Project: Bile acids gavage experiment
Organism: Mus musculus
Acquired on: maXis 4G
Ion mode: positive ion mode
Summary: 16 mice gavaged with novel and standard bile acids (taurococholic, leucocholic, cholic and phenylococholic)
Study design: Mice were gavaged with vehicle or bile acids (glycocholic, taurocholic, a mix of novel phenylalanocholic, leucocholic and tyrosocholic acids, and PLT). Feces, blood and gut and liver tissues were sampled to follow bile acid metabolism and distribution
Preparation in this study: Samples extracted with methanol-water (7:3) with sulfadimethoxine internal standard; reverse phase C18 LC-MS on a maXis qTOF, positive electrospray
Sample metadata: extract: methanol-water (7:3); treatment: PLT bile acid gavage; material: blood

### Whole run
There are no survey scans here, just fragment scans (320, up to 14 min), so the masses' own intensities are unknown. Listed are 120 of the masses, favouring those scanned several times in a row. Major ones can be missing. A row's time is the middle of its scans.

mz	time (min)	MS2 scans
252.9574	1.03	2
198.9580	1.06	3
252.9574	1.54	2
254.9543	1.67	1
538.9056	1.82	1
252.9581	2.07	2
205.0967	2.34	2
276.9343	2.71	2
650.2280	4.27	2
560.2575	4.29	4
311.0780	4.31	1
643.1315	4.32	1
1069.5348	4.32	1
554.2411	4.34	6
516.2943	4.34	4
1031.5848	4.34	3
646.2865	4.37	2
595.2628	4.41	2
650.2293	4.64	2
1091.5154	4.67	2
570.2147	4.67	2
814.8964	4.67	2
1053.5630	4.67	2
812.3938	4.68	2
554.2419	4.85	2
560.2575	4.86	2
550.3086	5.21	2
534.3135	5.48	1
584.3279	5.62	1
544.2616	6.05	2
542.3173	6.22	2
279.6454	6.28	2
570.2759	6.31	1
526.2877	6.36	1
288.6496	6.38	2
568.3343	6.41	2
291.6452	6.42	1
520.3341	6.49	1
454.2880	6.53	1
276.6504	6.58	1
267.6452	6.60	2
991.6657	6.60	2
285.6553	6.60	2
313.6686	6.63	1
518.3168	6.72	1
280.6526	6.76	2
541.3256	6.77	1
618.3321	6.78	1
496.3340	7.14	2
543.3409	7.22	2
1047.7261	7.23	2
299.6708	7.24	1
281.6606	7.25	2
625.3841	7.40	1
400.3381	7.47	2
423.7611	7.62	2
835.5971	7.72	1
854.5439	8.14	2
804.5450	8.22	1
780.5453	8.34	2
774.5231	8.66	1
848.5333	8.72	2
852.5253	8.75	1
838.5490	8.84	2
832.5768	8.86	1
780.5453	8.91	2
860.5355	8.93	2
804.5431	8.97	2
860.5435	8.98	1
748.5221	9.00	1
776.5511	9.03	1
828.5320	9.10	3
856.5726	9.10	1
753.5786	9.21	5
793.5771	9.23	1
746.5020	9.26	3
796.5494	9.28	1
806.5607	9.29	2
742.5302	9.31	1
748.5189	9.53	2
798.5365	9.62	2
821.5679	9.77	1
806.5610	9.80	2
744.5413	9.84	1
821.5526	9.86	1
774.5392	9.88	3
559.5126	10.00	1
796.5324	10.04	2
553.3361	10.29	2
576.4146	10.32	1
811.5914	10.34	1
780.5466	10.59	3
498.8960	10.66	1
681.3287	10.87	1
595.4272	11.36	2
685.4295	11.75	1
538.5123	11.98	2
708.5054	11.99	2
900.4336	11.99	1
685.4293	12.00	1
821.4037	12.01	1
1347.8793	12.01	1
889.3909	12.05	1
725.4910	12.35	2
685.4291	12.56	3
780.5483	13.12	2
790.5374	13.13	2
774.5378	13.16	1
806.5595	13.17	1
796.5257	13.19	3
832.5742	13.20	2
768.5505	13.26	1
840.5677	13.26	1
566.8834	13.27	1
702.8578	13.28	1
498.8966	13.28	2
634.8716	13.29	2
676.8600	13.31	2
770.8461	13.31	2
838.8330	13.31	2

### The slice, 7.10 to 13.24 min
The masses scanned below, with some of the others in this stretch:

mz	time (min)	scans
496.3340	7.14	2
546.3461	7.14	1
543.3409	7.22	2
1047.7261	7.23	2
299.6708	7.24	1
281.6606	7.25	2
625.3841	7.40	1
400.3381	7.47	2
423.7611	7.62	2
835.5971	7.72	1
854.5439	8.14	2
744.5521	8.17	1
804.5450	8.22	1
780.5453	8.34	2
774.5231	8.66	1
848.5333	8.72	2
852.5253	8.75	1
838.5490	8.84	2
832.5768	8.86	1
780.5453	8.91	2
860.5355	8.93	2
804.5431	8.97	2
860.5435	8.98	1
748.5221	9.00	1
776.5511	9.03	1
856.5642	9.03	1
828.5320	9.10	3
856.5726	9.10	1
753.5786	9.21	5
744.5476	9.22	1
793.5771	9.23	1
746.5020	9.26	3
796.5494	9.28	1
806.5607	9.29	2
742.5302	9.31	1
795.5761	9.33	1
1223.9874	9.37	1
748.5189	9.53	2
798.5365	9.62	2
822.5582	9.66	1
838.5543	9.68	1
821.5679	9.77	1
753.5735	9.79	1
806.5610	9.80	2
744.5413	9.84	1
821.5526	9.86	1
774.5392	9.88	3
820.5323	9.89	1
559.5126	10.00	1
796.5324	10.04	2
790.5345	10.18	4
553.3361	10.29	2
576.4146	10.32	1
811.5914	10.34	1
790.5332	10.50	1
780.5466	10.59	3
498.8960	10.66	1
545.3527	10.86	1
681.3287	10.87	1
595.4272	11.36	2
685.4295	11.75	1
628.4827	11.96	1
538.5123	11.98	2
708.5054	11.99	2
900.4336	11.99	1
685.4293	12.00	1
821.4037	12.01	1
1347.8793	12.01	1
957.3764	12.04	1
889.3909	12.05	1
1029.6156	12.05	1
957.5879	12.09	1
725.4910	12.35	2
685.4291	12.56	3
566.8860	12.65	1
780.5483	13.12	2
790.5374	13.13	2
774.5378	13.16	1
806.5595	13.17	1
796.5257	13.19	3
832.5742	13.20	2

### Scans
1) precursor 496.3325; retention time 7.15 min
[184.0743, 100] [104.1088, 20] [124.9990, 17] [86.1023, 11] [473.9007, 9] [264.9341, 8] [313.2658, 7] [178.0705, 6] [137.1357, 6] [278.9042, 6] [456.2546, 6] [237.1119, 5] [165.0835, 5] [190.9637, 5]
Ion formula C24H51NO7P+; adduct and structure open. (p = 0.92). Class: Glycerophospholipids. This scan alone may not settle the call.
Peaks:
  124.9990: C2H6O4P+
  237.1119: C13H17O4+

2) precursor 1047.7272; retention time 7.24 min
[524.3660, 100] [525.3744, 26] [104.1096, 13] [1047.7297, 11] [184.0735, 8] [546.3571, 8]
Ion formula C52H109N2O14P2+; adduct and structure open. Some main peaks are unassigned, so the spectrum may be mixed.

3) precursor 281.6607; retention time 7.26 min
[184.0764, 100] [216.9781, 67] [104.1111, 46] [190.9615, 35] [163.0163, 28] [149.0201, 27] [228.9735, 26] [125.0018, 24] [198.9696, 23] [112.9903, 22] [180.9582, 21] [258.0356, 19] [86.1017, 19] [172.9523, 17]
Likely inorganic or metal-containing ion. This scan alone may not settle the call. (p = 0.52)

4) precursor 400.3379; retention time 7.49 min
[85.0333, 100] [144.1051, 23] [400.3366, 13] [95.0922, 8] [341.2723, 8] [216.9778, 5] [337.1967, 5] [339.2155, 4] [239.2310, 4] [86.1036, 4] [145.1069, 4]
Ion formula C23H46NO4+; adduct and structure open. This scan alone may not settle the call. Some main peaks are unassigned, so the spectrum may be mixed.

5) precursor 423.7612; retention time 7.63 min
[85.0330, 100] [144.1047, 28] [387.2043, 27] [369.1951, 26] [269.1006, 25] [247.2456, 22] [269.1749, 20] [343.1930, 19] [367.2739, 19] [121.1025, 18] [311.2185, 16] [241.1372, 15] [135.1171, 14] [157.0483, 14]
No annotation.

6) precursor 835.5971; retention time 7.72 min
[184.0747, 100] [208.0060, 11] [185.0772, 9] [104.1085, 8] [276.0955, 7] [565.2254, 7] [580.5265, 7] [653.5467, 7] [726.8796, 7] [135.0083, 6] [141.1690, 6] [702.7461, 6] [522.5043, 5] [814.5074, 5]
Ion formula probably C47H84N2O8P+. This scan alone may not settle the call. (p = 0.57).
Peaks:
  522.5043: C37H64N+

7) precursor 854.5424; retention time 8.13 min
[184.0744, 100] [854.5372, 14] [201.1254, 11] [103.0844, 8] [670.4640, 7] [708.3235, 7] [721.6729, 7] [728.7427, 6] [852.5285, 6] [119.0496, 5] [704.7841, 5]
Ion formula probably C46H81NO11P+. This scan alone may not settle the call. (p = 0.71).
Peaks:
  119.0496: C8H7O+

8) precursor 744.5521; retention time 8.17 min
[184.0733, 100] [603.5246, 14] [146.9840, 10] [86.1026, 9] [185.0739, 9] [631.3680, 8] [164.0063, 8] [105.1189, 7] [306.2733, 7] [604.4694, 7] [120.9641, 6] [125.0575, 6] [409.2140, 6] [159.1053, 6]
C41H79NO8P+; most likely C41H78NO8P as [M+H]+. No structure assigned. (p = 0.73). Class: Glycerophospholipids.
Peaks:
  146.9840: C4H4O4P+
  604.4694: C33H67NO6P+

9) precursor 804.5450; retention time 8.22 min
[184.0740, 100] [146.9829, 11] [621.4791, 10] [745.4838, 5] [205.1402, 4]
Lipid PC 38:7 (C46H78NO8P, [M+H]+); chains and positions are not fixed. (p = 0.91).
Peaks:
  745.4838: C43H70O8P+ (C3H9N lost)

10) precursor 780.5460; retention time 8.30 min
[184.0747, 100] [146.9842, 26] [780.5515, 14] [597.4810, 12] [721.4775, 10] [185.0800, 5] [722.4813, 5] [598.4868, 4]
Ion formula probably C42H80NNaO8P+. (p = 0.62). Class: Glycerophospholipids.
Peaks:
  146.9842: C4H4O4P+
  721.4775: C39H71NaO8P+ (C3H9N lost)
  780.5515: C42H80NNaO8P+ (precursor)

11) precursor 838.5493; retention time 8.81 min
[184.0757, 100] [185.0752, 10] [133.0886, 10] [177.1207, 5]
Ion formula probably C46H81NO10P+. (p = 0.59)

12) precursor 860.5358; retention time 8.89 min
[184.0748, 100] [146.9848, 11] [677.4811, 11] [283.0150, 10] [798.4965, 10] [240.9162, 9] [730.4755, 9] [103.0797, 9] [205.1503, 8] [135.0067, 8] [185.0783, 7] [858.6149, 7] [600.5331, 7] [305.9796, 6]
A weak lead: PC 40:9;O2, C48H78NO10P, [M+H]+. (p = 0.62).
Peaks:
  146.9848: C4H4O4P+
  283.0150: C15H8O4P+

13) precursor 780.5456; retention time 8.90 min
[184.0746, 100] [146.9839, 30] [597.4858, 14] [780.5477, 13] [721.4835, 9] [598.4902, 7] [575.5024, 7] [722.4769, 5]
Ion formula probably C42H80NNaO8P+. (p = 0.62). Class: Glycerophospholipids.
Peaks:
  146.9839: C4H4O4P+
  598.4902: C33H70NNaO4P+
  721.4835: C39H71NaO8P+ (C3H9N lost)
  722.4769: C38H70NNaO8P+ (C4H10 lost)
  780.5477: C42H80NNaO8P+ (precursor)

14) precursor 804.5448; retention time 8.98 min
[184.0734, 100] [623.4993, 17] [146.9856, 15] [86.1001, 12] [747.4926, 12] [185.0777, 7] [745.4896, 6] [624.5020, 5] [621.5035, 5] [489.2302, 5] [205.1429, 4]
Ion formula probably C46H79NO8P+. (p = 0.61).
Peaks:
  146.9856: C4H4O4P+
  205.1429: C10H21O4+
  747.4926: C43H72O8P+ (C3H7N lost)

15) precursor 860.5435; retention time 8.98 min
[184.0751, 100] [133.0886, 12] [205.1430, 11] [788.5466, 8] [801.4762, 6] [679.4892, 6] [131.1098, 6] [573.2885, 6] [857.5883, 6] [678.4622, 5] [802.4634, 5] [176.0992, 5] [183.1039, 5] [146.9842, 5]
A weak lead: PC 40:9;O2, C48H78NO10P, [M+H]+. This scan alone may not settle the call. (p = 0.59).
Peaks:
  146.9842: C4H4O4P+
  205.1430: C10H21O4+
  801.4762: C45H70O10P+ (C3H9N lost)
  802.4634: C44H69NO10P+ (C4H10 lost)

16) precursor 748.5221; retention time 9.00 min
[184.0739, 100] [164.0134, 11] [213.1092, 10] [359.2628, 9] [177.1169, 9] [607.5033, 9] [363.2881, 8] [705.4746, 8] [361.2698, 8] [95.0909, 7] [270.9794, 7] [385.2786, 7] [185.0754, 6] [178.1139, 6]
Ion formula probably C43H75NO7P+. (p = 0.76). Class: Glycerophospholipids.
Peaks:
  363.2881: C23H39O3+

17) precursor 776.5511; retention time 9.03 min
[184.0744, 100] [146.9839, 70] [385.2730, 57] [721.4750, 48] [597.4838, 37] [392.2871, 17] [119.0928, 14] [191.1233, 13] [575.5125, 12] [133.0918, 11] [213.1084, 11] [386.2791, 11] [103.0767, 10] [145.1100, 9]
Ion formula C45H79NO7P+; adduct and structure open. (p = 0.94).
Peaks:
  103.0767: C5H11O2+
  146.9839: C4H4O4P+

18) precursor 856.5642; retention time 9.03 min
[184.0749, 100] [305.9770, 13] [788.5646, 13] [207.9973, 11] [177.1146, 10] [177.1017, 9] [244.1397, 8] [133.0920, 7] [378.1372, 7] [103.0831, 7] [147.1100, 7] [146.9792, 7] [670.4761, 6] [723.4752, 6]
Tentatively CCCCCC=CCC=CCC=CCCCCC(=O)OC(COC(=O)CCCCCCC1C(O)CC(O)C1C=CC(O)CCCCC)COP(=O)([O-])OCC[N+](C)(C)C or a related isomer (C46H82NO11P, [M+H]+). (p = 0.50).
Peaks:
  305.9770: C9H7O10P+•
  723.4752: C44H68O6P+

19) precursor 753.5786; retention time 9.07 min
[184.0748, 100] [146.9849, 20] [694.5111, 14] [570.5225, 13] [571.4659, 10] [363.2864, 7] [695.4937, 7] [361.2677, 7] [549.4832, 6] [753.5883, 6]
Ion formula probably C41H83N2NaO6P+. This scan alone may not settle the call. (p = 0.77).
Peaks:
  146.9849: C4H4O4P+
  694.5111: C38H74NNaO6P+ (C3H9N lost)
  753.5883: C41H83N2NaO6P+ (precursor)

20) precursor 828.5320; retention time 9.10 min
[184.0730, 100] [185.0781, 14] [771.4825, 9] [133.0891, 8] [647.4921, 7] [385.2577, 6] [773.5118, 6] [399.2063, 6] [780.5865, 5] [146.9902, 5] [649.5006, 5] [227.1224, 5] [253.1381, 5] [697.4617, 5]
Ion formula probably C44H79NO11P+. (p = 0.77). Class: Glycerophospholipids.
Peaks:
  385.2577: C21H37O6+
  399.2063: C24H32O3P+
  771.4825: C41H72O11P+ (C3H7N lost)

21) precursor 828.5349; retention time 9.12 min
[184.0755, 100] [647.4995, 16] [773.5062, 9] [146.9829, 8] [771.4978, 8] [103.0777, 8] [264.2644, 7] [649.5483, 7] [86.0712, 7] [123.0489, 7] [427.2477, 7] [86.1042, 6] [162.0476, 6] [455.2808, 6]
Ion formula probably C44H79NO11P+. (p = 0.58)

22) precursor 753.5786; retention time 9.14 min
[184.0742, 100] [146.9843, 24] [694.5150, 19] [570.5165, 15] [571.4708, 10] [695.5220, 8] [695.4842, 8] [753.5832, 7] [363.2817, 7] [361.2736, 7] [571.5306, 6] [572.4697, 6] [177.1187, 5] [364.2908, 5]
Ion formula probably C41H83N2NaO6P+. (p = 0.81). Class: Sphingolipids.
Peaks:
  146.9843: C4H4O4P+
  694.5150: C38H74NNaO6P+ (C3H9N lost)
  753.5832: C41H83N2NaO6P+ (precursor)

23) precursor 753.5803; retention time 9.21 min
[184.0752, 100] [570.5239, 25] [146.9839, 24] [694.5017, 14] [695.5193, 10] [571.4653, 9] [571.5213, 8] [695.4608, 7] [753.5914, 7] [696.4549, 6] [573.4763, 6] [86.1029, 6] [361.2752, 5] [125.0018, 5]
Ion formula probably C41H83N2NaO6P+. This scan alone may not settle the call. (p = 0.79).
Peaks:
  146.9839: C4H4O4P+
  753.5914: C41H83N2NaO6P+ (precursor)

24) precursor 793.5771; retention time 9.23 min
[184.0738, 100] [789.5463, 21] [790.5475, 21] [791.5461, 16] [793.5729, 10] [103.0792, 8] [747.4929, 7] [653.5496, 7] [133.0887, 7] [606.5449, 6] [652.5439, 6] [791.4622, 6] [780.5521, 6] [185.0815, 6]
Ion formula probably C45H82N2O7P+. This ion alone may not settle the call. (p = 0.59).
Peaks:
  185.0815: C9H13O4+
  606.5449: C38H72NO4+
  652.5439: C39H75NO4P+

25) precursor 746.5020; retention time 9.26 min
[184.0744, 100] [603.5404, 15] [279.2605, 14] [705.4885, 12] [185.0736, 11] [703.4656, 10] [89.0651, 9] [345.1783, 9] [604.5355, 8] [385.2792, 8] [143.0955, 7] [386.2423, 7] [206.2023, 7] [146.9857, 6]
Ion formula probably C43H73NO7P+. This ion alone may not settle the call. (p = 0.55).
Peaks:
  703.4656: C41H68O7P+ (C2H5N lost)
  705.4885: C41H70O7P+ (C2H3N lost)

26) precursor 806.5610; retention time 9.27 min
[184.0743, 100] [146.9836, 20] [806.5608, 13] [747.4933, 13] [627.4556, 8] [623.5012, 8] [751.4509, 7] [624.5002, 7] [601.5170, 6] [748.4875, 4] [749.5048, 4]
C46H81NO8P+; most likely C46H80NO8P as [M+H]+. No structure assigned. (p = 0.92).
Peaks:
  146.9836: C4H4O4P+
  601.5170: C39H69O4+
  627.4556: C39H64O4P+
  747.4933: C43H72O8P+ (C3H9N lost)
  748.4875: C42H71NO8P+ (C4H10 lost)

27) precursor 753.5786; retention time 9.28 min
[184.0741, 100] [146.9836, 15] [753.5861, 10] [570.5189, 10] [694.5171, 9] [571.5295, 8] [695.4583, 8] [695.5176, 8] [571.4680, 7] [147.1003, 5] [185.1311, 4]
Ion formula probably C41H83N2NaO6P+. (p = 0.79). Class: Sphingolipids. This scan alone may not settle the call.
Peaks:
  146.9836: C4H4O4P+
  694.5171: C38H74NNaO6P+ (C3H9N lost)
  753.5861: C41H83N2NaO6P+ (precursor)

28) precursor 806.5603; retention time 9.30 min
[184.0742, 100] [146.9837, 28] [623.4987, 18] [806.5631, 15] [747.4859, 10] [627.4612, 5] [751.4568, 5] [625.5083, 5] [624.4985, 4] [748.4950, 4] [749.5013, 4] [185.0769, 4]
C46H81NO8P+; most likely C46H80NO8P as [M+H]+. No structure assigned. (p = 0.93). Class: Glycerophospholipids.
Peaks:
  146.9837: C4H4O4P+
  748.4950: C42H71NO8P+ (C4H10 lost)
  806.5631: C46H81NO8P+ (precursor)

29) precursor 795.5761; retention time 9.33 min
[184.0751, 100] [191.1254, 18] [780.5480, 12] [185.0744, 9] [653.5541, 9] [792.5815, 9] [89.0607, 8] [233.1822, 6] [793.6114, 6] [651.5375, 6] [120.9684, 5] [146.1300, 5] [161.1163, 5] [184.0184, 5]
Unassigned.

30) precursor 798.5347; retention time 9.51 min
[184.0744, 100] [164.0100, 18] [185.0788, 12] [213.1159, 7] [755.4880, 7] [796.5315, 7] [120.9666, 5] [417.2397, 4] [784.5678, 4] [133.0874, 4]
Ion formula probably C45H78NNaO7P+. (p = 0.85) Class: Glycerophospholipids.

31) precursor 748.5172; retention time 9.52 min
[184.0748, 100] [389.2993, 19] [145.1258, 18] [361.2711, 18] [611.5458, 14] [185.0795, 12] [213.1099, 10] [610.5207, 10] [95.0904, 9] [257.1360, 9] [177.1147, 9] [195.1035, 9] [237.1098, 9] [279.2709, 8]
Ion formula probably C43H75NO7P+.
Peaks:
  279.2709: C19H35O+

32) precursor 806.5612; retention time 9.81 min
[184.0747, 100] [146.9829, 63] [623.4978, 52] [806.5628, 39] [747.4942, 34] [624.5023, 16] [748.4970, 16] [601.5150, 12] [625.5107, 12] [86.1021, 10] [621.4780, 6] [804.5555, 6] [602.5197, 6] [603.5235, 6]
Ion formula probably C44H82NNaO8P+. (p = 0.74). Class: Glycerophospholipids.
Peaks:
  146.9829: C2H5NaO4P+
  747.4942: C41H73NaO8P+ (C3H9N lost)

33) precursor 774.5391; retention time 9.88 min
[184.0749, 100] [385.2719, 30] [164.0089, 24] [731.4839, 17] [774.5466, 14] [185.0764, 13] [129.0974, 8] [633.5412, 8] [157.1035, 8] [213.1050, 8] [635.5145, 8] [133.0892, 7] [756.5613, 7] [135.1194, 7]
Ion formula probably C45H77NO7P+. (p = 0.76). Class: Glycerophospholipids.
Peaks:
  635.5145: C39H72O4P+
  731.4839: C42H70NO7P+•
  774.5466: C45H77NO7P+ (precursor)

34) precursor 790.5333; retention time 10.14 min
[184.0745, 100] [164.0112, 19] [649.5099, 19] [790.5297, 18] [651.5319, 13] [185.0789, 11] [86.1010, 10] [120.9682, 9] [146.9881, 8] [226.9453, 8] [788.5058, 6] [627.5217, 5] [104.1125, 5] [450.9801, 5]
Ion formula probably C45H77NO8P+. (p = 0.80). Class: Glycerophospholipids.
Peaks:
  120.9682: C2H2O4P+
  164.0112: C4H7NO4P+

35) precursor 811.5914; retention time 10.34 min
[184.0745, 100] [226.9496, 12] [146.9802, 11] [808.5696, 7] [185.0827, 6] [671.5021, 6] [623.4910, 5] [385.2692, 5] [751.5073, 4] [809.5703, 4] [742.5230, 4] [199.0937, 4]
Ion formula probably C45H84N2O8P+. (p = 0.76).
Peaks:
  671.5021: C38H72O7P+

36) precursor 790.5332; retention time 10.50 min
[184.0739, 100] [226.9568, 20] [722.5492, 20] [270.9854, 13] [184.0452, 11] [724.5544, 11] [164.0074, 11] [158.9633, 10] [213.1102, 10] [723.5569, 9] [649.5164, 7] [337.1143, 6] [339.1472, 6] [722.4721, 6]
Ion formula probably C45H77NO8P+. (p = 0.76). Class: Glycerophospholipids.
Peaks:
  722.4721: C40H69NO8P+ (C5H8 lost)

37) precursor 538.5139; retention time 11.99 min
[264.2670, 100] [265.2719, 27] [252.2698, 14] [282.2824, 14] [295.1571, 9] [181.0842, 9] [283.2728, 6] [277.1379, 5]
Fragments are those of a ceramide. Mass fits Cer 18:1;O2/16:0, C34H67NO3, as [M+H]+. Double-bond positions are not determined.
Peaks:
  252.2698: C17H34N+
  264.2670: C18H34N+

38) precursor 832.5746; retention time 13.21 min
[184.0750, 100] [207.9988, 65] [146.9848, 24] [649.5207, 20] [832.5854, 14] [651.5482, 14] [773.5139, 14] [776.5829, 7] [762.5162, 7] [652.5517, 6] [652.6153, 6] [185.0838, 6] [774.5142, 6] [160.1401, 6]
Likely the lipid PC 40:7 (C48H82NO8P, [M+H]+). This scan alone may not settle the call. (p = 0.75).
Peaks:
  146.9848: C4H4O4P+
  773.5139: C45H74O8P+ (C3H9N lost)
  774.5142: C44H73NO8P+ (C4H10 lost)
  832.5854: C48H83NO8P+ (precursor)

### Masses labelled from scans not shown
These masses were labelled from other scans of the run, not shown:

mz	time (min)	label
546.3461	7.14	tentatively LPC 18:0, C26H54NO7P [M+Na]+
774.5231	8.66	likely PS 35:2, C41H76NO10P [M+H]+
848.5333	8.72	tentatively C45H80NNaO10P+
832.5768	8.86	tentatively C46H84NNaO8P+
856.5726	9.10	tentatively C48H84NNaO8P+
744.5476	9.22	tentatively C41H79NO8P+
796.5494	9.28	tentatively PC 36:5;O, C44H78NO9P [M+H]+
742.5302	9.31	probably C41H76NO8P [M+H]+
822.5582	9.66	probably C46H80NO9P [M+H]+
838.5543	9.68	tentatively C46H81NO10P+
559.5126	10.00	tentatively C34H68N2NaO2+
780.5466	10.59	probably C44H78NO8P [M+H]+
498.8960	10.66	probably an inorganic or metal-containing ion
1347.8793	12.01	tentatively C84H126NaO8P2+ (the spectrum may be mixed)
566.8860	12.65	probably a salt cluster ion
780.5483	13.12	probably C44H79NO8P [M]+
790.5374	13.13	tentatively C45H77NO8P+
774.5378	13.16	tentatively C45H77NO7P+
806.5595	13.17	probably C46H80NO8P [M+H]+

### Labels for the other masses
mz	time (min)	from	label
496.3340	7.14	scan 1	probably C24H51NO7P+
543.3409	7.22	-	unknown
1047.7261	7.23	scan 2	probably C52H109N2O14P2+ (the spectrum may be mixed)
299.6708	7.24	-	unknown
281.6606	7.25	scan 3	probably an inorganic or metal-containing ion
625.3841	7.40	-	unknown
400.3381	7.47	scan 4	probably C23H46NO4+ (the spectrum may be mixed)
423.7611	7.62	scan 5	unknown
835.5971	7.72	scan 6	tentatively C47H84N2O8P+
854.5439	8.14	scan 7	tentatively C46H81NO11P+
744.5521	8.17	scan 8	probably C41H78NO8P [M+H]+
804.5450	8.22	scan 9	PC 38:7, C46H78NO8P [M+H]+
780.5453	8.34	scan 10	tentatively C42H80NNaO8P+
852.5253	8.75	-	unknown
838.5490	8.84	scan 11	tentatively C46H81NO10P+
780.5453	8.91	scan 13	tentatively C42H80NNaO8P+
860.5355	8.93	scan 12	tentatively PC 40:9;O2, C48H78NO10P [M+H]+
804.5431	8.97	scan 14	tentatively C46H79NO8P+
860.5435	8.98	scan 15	tentatively PC 40:9;O2, C48H78NO10P [M+H]+
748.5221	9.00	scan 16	tentatively C43H75NO7P+
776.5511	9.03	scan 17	C45H79NO7P+
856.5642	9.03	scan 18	tentatively CCCCCC=CCC=CCC=CCCCCC(=O)OC(COC(=O)CCCCCCC1C(O)CC(O)C1C=CC(O)CCCCC)COP(=O)([O-])OCC[N+](C)(C)C or an isomer, C46H82NO11P [M+H]+
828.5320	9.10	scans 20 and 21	tentatively C44H79NO11P+
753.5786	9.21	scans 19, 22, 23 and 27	tentatively C41H83N2NaO6P+
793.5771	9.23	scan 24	tentatively C45H82N2O7P+
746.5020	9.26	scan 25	tentatively C43H73NO7P+
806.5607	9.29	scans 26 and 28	probably C46H80NO8P [M+H]+
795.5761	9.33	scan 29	unknown
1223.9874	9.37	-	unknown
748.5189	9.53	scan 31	tentatively C43H75NO7P+
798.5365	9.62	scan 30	tentatively C45H78NNaO7P+
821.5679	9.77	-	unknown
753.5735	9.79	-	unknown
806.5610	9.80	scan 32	tentatively C44H82NNaO8P+
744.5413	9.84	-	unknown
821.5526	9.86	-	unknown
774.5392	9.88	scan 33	tentatively C45H77NO7P+
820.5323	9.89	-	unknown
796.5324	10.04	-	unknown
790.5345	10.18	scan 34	tentatively C45H77NO8P+
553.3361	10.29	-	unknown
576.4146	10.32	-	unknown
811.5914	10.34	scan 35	tentatively C45H84N2O8P+
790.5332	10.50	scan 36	tentatively C45H77NO8P+
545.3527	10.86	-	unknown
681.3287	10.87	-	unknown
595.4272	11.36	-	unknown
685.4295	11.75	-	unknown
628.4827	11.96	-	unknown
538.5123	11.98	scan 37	Cer 18:1;O2/16:0, C34H67NO3 [M+H]+
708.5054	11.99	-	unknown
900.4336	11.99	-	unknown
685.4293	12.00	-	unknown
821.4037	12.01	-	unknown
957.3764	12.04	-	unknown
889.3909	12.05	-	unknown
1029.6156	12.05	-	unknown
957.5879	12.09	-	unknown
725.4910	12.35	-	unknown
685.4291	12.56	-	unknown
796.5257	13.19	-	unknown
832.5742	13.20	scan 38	likely PC 40:7, C48H82NO8P [M+H]+